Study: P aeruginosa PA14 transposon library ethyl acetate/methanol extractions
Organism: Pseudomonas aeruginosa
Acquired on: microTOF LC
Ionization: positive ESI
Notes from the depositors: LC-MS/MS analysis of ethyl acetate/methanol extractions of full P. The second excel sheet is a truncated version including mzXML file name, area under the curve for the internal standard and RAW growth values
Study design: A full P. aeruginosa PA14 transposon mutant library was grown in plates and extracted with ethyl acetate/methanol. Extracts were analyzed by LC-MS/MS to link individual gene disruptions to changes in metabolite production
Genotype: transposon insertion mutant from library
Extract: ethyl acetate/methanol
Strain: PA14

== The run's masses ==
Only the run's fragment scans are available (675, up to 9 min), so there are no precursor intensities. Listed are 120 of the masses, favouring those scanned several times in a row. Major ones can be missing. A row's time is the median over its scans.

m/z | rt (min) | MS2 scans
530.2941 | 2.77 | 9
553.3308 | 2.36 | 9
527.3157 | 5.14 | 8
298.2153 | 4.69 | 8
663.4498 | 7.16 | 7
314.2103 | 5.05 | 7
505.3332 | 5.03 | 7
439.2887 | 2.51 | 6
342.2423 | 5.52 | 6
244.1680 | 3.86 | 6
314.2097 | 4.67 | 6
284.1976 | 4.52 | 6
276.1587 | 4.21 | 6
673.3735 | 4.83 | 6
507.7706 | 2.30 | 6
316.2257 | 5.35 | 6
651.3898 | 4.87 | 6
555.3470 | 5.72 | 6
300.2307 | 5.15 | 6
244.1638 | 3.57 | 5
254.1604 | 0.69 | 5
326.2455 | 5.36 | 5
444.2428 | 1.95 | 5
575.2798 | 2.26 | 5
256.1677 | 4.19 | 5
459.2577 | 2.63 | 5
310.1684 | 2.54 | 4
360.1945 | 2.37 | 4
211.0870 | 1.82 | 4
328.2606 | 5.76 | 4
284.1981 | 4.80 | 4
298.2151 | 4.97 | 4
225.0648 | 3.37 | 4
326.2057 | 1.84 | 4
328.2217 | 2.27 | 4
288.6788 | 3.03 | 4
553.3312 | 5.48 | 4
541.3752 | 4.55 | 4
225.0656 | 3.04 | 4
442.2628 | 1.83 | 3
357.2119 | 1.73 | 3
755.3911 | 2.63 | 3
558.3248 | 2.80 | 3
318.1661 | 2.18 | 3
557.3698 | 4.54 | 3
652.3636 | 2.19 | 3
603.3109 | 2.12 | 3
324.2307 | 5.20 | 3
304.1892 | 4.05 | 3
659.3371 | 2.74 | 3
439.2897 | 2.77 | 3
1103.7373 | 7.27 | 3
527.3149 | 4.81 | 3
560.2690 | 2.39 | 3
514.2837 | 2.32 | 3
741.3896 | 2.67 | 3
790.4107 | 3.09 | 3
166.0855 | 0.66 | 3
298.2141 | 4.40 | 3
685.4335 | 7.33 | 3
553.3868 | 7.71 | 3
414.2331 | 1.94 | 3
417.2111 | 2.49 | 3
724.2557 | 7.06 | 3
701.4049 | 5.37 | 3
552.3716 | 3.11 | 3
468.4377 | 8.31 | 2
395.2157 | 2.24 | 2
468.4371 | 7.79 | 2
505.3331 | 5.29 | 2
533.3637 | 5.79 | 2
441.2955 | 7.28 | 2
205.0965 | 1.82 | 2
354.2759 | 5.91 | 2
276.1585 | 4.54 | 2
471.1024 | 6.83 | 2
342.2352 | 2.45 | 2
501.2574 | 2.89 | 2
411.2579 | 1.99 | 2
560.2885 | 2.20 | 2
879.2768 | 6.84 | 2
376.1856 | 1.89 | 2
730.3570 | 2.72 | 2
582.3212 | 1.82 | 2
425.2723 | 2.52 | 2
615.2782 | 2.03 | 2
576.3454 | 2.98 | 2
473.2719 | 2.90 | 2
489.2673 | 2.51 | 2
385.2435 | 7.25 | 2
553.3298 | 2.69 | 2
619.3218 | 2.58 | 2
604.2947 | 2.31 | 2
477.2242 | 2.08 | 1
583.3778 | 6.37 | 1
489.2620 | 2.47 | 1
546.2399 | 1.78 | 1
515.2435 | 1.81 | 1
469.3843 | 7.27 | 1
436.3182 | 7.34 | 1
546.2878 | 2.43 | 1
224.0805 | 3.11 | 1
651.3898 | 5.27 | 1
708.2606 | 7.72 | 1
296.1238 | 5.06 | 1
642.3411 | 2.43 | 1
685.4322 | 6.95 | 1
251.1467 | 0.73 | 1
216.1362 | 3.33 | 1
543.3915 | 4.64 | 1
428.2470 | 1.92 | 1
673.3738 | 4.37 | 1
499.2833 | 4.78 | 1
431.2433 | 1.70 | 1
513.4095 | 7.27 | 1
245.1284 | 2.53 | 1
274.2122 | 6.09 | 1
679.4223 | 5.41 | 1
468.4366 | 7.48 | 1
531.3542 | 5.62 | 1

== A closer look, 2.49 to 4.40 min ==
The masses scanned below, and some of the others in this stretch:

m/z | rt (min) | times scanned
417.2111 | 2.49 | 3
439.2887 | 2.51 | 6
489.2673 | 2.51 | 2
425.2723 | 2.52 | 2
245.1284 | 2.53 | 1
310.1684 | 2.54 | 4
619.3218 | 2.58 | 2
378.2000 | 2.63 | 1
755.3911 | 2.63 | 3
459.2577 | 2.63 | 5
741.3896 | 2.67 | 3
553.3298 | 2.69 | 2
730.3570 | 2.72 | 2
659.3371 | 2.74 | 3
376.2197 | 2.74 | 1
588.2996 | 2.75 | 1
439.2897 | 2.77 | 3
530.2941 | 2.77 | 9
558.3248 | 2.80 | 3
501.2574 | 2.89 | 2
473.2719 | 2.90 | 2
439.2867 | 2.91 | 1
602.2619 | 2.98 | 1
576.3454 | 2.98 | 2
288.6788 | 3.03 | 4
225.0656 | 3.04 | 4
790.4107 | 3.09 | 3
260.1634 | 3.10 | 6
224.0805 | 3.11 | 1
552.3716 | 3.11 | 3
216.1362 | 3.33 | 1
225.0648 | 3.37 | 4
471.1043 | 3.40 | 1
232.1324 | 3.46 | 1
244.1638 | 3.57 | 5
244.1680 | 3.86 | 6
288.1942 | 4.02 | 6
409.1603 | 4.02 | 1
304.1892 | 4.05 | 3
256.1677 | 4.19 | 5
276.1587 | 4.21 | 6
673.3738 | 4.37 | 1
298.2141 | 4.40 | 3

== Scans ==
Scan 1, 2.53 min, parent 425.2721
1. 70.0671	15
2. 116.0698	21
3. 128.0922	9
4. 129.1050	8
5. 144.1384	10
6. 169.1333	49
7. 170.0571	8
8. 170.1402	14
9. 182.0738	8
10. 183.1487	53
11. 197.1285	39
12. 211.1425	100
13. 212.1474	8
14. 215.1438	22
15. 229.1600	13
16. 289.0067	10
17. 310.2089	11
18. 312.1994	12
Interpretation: Likely formula C21H36N4O5 ([M+H]+, ion C21H37N4O5+). Estimated probability 0.90.
Peak assignments: 116.0698 C5H10NO2+ | 144.1384 C8H18NO+ | 169.1333 C9H17N2O+ | 170.0571 C6H8N3O3+ | 183.1487 C10H19N2O+ | 197.1285 C10H17N2O2+ | 215.1438 C15H19O+ | 229.1600 C16H21O+ | 310.2089 C16H28N3O3+ | 312.1994 C20H26NO2+
Chance of each structure for C21H36N4O5 [M+H]+: CC(C)CC(N)C(=O)N1CCCC1C(=O)NC(C(=O)N1CCCC1C(=O)O)C(C)C (in silico): 0.14 | CCC(C)C(N)C(=O)N1CCCC1C(=O)NC(C(=O)N1CCCC1C(=O)O)C(C)C (in silico): 0.04 | other: 0.82

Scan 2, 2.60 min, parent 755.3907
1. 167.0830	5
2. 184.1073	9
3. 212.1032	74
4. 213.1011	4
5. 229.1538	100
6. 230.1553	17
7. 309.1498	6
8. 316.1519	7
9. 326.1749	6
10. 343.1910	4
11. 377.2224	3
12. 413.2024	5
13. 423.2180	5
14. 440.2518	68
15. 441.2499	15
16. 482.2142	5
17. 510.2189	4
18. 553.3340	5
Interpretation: Likely formula C33H54N8O12 ([M+H]+, ion C33H55N8O12+). Estimated probability 0.87.
Peak assignments: 167.0830 C8H11N2O2+ | 184.1073 C8H14N3O2+ | 212.1032 C9H14N3O3+ | 213.1011 C13H13N2O+

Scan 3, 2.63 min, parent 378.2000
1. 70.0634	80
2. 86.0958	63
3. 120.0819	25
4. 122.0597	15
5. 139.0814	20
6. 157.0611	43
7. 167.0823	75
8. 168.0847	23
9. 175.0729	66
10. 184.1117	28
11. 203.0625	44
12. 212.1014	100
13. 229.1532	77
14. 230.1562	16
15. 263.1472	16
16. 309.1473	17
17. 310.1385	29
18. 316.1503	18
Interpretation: Best ion formula, uncertain: C19H28N3O5+. This scan alone may not settle the call. Estimated probability 0.70.
Peak assignments: 70.0634 C4H8N+ | 86.0958 C5H12N+ | 120.0819 C8H10N+ | 122.0597 C7H8NO+ | 157.0611 C6H9N2O3+ | 167.0823 C8H11N2O2+ | 175.0729 C6H11N2O4+ | 184.1117 C13H14N+ | 212.1014 C9H14N3O3+ | 229.1532 C11H21N2O3+ | 310.1385 C14H20N3O5+ (C5H8 lost)

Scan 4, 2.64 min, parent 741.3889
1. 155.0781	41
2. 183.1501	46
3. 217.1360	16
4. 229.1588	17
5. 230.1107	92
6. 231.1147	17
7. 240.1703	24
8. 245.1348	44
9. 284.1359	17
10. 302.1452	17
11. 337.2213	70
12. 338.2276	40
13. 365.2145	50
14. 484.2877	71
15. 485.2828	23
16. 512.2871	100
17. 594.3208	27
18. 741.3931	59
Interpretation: [M+H]+ of C36H52N8O9; a weak lead is CCC(C)C(NC(=O)C1CCCN1C(=O)CNC(=O)C1CCCN1C(=O)C(N)Cc1ccccc1)C(=O)N1CCCC1C(=O)NC(CC(N)=O)C(=O)O or something close to it. Estimated probability 0.66. Class: Polypeptides.
Peak assignments: 183.1501 C10H19N2O+ | 217.1360 C13H17N2O+ | 229.1588 C16H21O+ | 240.1703 C12H22N3O2+ | 741.3931 C36H53N8O9+ (precursor)

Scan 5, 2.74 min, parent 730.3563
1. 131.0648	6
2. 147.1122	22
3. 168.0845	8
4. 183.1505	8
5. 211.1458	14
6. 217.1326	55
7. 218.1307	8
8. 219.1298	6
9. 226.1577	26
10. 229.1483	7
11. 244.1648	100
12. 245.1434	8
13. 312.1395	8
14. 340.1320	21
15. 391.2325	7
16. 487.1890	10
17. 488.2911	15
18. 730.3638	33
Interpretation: Likely formula C35H51N7O8S ([M+H]+, ion C35H52N7O8S+). Estimated probability 0.80.
Peak assignments: 131.0648 C5H11N2S+ | 147.1122 C6H15N2O2+ | 183.1505 C10H19N2O+ | 217.1326 C13H17N2O+ | 226.1577 C16H20N+ | 229.1483 C10H21N4S+ | 244.1648 C11H22N3O3+ | 245.1434 C10H21N4OS+ | 730.3638 C35H52N7O8S+ (precursor)

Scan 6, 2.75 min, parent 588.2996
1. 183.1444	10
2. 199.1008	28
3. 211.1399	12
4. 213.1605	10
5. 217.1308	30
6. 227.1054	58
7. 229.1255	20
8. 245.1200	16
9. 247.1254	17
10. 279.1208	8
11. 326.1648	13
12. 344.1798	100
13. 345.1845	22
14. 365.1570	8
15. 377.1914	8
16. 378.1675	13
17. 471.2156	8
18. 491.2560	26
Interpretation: Likely formula C29H41N5O8 ([M+H]+, ion C29H42N5O8+). This scan alone may not settle the call. Estimated probability 0.82.
Peak assignments: 211.1399 C6H19N4O4+ | 213.1605 C11H21N2O2+ | 227.1054 C15H15O2+ | 247.1254 C17H15N2+ | 471.2156 C25H31N2O7+

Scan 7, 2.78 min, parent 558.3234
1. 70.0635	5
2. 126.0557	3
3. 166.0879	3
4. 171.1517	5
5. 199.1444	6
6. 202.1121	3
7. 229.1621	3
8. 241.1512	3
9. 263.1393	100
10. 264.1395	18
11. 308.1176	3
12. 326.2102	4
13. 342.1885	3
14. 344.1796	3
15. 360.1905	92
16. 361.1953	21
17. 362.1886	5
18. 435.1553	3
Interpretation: Likely CC(C)C(N)C(=O)NC(C(=O)N1CCCC1C(=O)N1CCCC1C(=O)NC(Cc1ccccc1)C(=O)O)C(C)C or a close isomer (C29H43N5O6, [M+H]+). Estimated probability 0.76.
Peak assignments: 70.0635 C4H8N+ | 199.1444 C10H19N2O2+ | 263.1393 C14H19N2O3+ | 264.1395 C18H18NO+

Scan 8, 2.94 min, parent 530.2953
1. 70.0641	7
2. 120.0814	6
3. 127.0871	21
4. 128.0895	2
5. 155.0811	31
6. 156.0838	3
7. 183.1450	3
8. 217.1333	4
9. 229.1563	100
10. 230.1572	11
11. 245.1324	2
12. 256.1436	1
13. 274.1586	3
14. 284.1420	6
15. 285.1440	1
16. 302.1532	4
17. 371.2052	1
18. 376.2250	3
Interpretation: Likely formula C27H39N5O6 ([M+H]+, ion C27H40N5O6+). Estimated probability 1.00.
Peak assignments: 70.0641 C4H8N+ | 120.0814 C8H10N+ | 127.0871 C6H11N2O+ | 155.0811 C7H11N2O2+
Chance of each structure for C27H39N5O6 [M+H]+: CCC(C)C(NC(=O)C1CCCN1C(=O)C(Cc1ccccc1)NC(=O)C1CCCN1C(=O)CN)C(=O)O: 0.49 | CC(C)CC(NC(=O)C1CCCN1C(=O)C(Cc1ccccc1)NC(=O)C1CCCN1C(=O)CN)C(=O)O: 0.21 | other: 0.30

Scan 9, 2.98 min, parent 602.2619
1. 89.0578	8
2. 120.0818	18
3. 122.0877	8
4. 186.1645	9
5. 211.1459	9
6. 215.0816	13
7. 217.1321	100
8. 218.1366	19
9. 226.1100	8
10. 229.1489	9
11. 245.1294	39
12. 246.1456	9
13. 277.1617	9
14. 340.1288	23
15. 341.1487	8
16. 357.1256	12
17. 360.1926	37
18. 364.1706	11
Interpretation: Likely formula C29H39N5O7S ([M+H]+, ion C29H40N5O7S+). This scan alone may not settle the call. Estimated probability 0.79.
Peak assignments: 120.0818 C8H10N+ | 229.1489 C10H21N4S+ | 246.1456 C10H20N3O4+
Chance of each structure for C29H39N5O7S [M+H]+: CSCCC(NC(=O)C1CCC(=O)N1)C(=O)N1CCCC1C(=O)NC(Cc1ccccc1)C(=O)N1CCCC1C(=O)O (in silico): 0.16 | other: 0.84

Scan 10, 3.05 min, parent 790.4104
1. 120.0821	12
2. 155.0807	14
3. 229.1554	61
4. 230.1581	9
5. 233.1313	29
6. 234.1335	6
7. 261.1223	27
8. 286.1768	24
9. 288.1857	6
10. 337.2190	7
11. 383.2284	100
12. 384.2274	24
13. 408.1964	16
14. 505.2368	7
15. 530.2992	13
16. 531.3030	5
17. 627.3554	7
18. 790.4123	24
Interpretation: Likely CCC(C)C(NC(=O)C1CCCN1C(=O)CNC(=O)C1CCCN1C(=O)C(Cc1ccccc1)NC(=O)C1CCCN1C(=O)C(N)Cc1ccc(O)cc1)C(=O)O or a close isomer (C41H55N7O9, [M+H]+). Estimated probability 0.71.
Peak assignments: 120.0821 C8H10N+ | 155.0807 C7H11N2O2+ | 229.1554 C11H21N2O3+ | 233.1313 C18H17+ | 790.4123 C41H56N7O9+ (precursor)

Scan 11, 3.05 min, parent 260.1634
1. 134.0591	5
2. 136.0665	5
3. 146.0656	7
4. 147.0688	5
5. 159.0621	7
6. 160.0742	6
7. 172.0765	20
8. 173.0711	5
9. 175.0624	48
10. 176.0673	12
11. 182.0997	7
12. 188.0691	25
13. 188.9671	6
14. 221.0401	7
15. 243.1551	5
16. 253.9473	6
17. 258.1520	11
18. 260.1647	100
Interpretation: Likely formula C16H21NO2 ([M+H]+, ion C16H22NO2+). Estimated probability 0.90.
Peak assignments: 134.0591 C8H8NO+ | 160.0742 C10H10NO+ | 172.0765 C11H10NO+ (C5H12O lost) | 188.0691 C11H10NO2+ (C5H12 lost) | 260.1647 C16H22NO2+ (precursor)
Chance of each structure for C16H21NO2 [M+H]+: 2-heptyl-3-hydroxy-4(1H)-Quinolone, CCCCCCCc1nc2ccccc2c(O)c1O: 0.14 | other: 0.86

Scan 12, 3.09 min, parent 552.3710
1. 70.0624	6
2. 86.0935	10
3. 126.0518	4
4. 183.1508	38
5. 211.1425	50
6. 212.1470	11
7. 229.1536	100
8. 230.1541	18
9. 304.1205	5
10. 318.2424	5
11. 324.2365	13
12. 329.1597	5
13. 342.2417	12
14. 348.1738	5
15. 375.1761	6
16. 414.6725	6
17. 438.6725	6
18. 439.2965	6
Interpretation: Likely formula C28H49N5O6 ([M+H]+, ion C28H50N5O6+). Estimated probability 0.92.
Peak assignments: 183.1508 C10H19N2O+ | 229.1536 C11H21N2O3+
Chance of each structure for C28H49N5O6 [M+H]+: CC(C)CC(N)C(=O)N1CCCC1C(=O)NC(CC(C)C)C(=O)N1CCCC1C(=O)NC(CC(C)C)C(=O)O: 0.17 | CCC(C)C(N)C(=O)N1CCCC1C(=O)NC(C(=O)N1CCCC1C(=O)NC(C(=O)O)C(C)CC)C(C)CC (in silico): 0.16 | other: 0.67

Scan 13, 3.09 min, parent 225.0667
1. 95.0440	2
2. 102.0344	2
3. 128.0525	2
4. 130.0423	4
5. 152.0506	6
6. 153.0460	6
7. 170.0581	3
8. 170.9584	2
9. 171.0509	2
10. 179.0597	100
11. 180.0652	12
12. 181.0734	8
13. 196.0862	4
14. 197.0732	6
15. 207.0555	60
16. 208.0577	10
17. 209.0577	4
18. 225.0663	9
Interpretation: phenazine-1-carboxylic acid, O=C(O)c1cccc2nc3ccccc3nc12; C13H8N2O2, [M+H]+. No standard was run. Estimated probability 0.94.
Peak assignments: 152.0506 C11H6N+ (C2H3NO2 lost) | 179.0597 C12H7N2+ (CH2O2 lost) | 197.0732 C12H9N2O+ (CO lost) | 207.0555 C13H7N2O+ (H2O lost) | 225.0663 C13H9N2O2+ (precursor)
Chance of each structure for C13H8N2O2 [M+H]+: phenazine-1-carboxylic acid, O=C(O)c1cccc2nc3ccccc3nc12: 0.94 | other: 0.06

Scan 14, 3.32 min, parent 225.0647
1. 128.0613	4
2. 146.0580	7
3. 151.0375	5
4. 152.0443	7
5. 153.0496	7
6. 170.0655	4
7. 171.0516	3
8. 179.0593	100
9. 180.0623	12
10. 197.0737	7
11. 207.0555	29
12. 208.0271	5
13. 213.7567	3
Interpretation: phenazine-1-carboxylic acid, O=C(O)c1cccc2nc3ccccc3nc12; C13H8N2O2, [M+H]+. No standard was run. Estimated probability 0.93. Class: Diazanaphthalenes.
Peak assignments: 179.0593 C12H7N2+ (CH2O2 lost) | 207.0555 C13H7N2O+ (H2O lost)
Chance of each structure for C13H8N2O2 [M+H]+: phenazine-1-carboxylic acid, O=C(O)c1cccc2nc3ccccc3nc12: 0.93 | other: 0.07

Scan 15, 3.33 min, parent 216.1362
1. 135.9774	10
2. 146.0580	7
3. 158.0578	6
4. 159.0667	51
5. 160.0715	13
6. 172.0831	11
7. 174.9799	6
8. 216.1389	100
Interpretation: Likely formula C14H17NO ([M+H]+, ion C14H18NO+).

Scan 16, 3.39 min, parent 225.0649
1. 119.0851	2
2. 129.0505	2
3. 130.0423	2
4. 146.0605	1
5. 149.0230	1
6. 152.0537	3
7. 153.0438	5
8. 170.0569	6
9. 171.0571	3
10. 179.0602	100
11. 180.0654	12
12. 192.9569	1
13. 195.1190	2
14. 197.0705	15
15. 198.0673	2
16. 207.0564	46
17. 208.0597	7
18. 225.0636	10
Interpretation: phenazine-1-carboxylic acid, O=C(O)c1cccc2nc3ccccc3nc12; C13H8N2O2, [M+H]+. No standard was run. Estimated probability 0.95. Class: Diazanaphthalenes.
Peak assignments: 179.0602 C12H7N2+ (CH2O2 lost) | 197.0705 C12H9N2O+ (CO lost) | 207.0564 C13H7N2O+ (H2O lost) | 225.0636 C13H9N2O2+ (precursor)
Chance of each structure for C13H8N2O2 [M+H]+: phenazine-1-carboxylic acid, O=C(O)c1cccc2nc3ccccc3nc12: 0.95 | other: 0.05

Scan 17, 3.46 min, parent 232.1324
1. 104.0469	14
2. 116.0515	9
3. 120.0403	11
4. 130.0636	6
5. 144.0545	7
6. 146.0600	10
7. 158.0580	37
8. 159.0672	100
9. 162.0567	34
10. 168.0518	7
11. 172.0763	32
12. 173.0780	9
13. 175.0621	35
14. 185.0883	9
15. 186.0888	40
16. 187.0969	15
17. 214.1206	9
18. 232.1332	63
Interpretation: Tentatively 1-hydroxy-2-pentylquinolin-4-one, CCCCCc1cc(=O)c2ccccc2n1O (C14H17NO2, [M+H]+). Estimated probability 0.55. Class: Quinolines and derivatives.
Peak assignments: 130.0636 C9H8N+ | 146.0600 C9H8NO+ (C5H10O lost) | 162.0567 C9H8NO2+ (C5H10 lost) | 172.0763 C11H10NO+ (C3H8O lost) | 214.1206 C14H16NO+ (H2O lost) | 232.1332 C14H18NO2+ (precursor)
Chance of each structure for C14H17NO2 [M+H]+: 1-hydroxy-2-pentylquinolin-4-one, CCCCCc1cc(=O)c2ccccc2n1O: 0.55 | other: 0.45

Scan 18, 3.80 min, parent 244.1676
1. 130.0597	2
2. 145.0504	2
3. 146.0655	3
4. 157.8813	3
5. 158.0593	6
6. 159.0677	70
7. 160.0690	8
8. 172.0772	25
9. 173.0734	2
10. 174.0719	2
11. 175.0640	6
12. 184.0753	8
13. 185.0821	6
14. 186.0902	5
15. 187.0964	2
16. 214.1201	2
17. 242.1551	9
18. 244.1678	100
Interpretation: HHQ, CCCCCCCc1cc(=O)c2ccccc2[nH]1; C16H21NO, [M+H]+. No standard was run. Estimated probability 0.94.
Peak assignments: 158.0593 C10H8NO+ (C6H14 lost) | 172.0772 C11H10NO+ (C5H12 lost) | 186.0902 C12H12NO+ (C4H10 lost) | 244.1678 C16H22NO+ (precursor)
Chance of each structure for C16H21NO [M+H]+: HHQ, CCCCCCCc1cc(=O)c2ccccc2[nH]1: 0.94 | other: 0.06

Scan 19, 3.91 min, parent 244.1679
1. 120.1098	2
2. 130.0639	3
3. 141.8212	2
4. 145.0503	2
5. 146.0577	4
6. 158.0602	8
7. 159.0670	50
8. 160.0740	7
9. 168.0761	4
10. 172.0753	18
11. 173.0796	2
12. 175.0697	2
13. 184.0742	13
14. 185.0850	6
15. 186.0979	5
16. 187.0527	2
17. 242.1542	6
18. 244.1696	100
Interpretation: HHQ, CCCCCCCc1cc(=O)c2ccccc2[nH]1; C16H21NO, [M+H]+. No standard was run. Estimated probability 0.94.
Peak assignments: 130.0639 C9H8N+ | 158.0602 C10H8NO+ (C6H14 lost) | 160.0740 C10H10NO+ (C6H12 lost) | 172.0753 C11H10NO+ (C5H12 lost) | 244.1696 C16H22NO+ (precursor)
Chance of each structure for C16H21NO [M+H]+: HHQ, CCCCCCCc1cc(=O)c2ccccc2[nH]1: 0.94 | other: 0.06

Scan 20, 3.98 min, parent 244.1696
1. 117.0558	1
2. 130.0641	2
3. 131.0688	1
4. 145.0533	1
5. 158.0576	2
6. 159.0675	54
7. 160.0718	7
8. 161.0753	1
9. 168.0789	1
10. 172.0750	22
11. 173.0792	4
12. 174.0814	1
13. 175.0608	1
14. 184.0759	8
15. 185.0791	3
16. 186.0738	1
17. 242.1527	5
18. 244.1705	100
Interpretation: Tentatively HHQ, CCCCCCCc1cc(=O)c2ccccc2[nH]1 (C16H21NO, [M+H]+). This scan alone may not settle the call. Estimated probability 0.67.
Peak assignments: 172.0750 C11H10NO+ (C5H12 lost) | 244.1705 C16H22NO+ (precursor)
Chance of each structure for C16H21NO [M+H]+: HHQ, CCCCCCCc1cc(=O)c2ccccc2[nH]1: 0.67 | other: 0.33

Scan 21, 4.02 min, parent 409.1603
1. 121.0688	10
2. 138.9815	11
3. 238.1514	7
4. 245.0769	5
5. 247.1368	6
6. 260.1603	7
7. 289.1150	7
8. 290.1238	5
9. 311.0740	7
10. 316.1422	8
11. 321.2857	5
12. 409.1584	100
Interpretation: Best ion formula, uncertain: C22H26NaO6+. This scan alone may not settle the call.

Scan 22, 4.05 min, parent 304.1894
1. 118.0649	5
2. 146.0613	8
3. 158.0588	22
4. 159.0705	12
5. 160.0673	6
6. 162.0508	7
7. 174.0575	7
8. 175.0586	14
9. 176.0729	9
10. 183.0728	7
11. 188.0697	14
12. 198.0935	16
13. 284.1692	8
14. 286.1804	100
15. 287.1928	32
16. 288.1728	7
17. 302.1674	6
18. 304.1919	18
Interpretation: Best ion formula, uncertain: C18H26NO3+. Estimated probability 0.59.
Peak assignments: 118.0649 C8H8N+ | 146.0613 C9H8NO+ | 158.0588 C10H8NO+ | 188.0697 C11H10NO2+ | 286.1804 C18H24NO2+ (H2O lost) | 304.1919 C18H26NO3+ (precursor)

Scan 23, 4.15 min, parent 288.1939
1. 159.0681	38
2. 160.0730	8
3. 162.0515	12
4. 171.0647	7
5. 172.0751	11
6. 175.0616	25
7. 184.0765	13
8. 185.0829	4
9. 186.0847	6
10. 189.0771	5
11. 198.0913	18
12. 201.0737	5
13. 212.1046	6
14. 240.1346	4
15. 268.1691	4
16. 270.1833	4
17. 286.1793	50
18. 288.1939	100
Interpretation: Composition C18H26NO2+; not identified further.

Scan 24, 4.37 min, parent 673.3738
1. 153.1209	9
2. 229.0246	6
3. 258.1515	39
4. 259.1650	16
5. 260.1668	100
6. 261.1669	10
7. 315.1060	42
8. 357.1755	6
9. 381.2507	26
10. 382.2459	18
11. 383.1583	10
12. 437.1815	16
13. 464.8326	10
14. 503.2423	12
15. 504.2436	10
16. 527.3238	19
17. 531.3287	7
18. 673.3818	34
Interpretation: Composition C32H58NaO13+; not identified further. This scan alone may not settle the call. Some main peaks are unassigned, so the spectrum may be mixed.

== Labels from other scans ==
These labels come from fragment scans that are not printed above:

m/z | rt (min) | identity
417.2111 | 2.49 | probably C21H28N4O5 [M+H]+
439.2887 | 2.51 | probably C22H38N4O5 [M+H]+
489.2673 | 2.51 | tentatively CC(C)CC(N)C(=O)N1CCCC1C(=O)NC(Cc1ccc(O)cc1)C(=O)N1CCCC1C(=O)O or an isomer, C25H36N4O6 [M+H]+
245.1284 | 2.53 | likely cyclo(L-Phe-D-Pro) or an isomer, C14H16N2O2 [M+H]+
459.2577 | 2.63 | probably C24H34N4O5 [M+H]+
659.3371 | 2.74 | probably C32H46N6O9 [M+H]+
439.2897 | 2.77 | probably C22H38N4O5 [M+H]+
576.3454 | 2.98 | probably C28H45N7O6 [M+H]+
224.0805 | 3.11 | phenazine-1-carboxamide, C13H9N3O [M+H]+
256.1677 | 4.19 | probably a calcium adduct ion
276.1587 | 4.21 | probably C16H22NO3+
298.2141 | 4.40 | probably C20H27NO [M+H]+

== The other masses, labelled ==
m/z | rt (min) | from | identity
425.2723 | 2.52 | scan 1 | probably C21H36N4O5 [M+H]+
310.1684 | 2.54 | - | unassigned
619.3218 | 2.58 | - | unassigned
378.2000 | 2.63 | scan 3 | tentatively C19H28N3O5+
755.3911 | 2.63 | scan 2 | probably C33H54N8O12 [M+H]+
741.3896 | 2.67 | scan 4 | tentatively CCC(C)C(NC(=O)C1CCCN1C(=O)CNC(=O)C1CCCN1C(=O)C(N)Cc1ccccc1)C(=O)N1CCCC1C(=O)NC(CC(N)=O)C(=O)O or an isomer, C36H52N8O9 [M+H]+
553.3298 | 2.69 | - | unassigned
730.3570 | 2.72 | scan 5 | probably C35H51N7O8S [M+H]+
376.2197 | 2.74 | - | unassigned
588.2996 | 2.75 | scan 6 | probably C29H41N5O8 [M+H]+
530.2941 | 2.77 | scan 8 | probably C27H39N5O6 [M+H]+
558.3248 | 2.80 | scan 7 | likely CC(C)C(N)C(=O)NC(C(=O)N1CCCC1C(=O)N1CCCC1C(=O)NC(Cc1ccccc1)C(=O)O)C(C)C or an isomer, C29H43N5O6 [M+H]+
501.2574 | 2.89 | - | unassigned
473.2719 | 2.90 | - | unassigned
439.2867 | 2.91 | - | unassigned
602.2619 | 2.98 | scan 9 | probably C29H39N5O7S [M+H]+
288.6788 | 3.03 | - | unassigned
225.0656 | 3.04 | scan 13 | phenazine-1-carboxylic acid, C13H8N2O2 [M+H]+
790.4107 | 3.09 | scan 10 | likely CCC(C)C(NC(=O)C1CCCN1C(=O)CNC(=O)C1CCCN1C(=O)C(Cc1ccccc1)NC(=O)C1CCCN1C(=O)C(N)Cc1ccc(O)cc1)C(=O)O or an isomer, C41H55N7O9 [M+H]+
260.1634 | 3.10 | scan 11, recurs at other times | probably C16H21NO2 [M+H]+ (perhaps background, or a peak's tail)
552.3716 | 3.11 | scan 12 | probably C28H49N5O6 [M+H]+
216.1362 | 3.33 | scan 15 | probably C14H17NO [M+H]+
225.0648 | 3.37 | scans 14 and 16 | phenazine-1-carboxylic acid, C13H8N2O2 [M+H]+
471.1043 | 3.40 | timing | probably [2M+Na]+ of the molecule that gives 225.0648 (phenazine-1-carboxylic acid)
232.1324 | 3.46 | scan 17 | tentatively 1-hydroxy-2-pentylquinolin-4-one, C14H17NO2 [M+H]+
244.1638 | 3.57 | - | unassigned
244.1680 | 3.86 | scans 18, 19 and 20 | HHQ, C16H21NO [M+H]+
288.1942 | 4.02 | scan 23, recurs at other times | probably C18H26NO2+ (perhaps background, or a peak's tail)
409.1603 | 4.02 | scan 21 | tentatively C22H26NaO6+
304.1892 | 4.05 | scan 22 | tentatively C18H26NO3+
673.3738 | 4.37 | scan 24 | probably C32H58NaO13+ (the spectrum may be mixed)

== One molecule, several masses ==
- At 3.37 min, 2 masses probably come from one molecule, phenazine-1-carboxylic acid (C13H8N2O2): 225.0648 [M+H]+ and 471.1043 [2M+Na]+.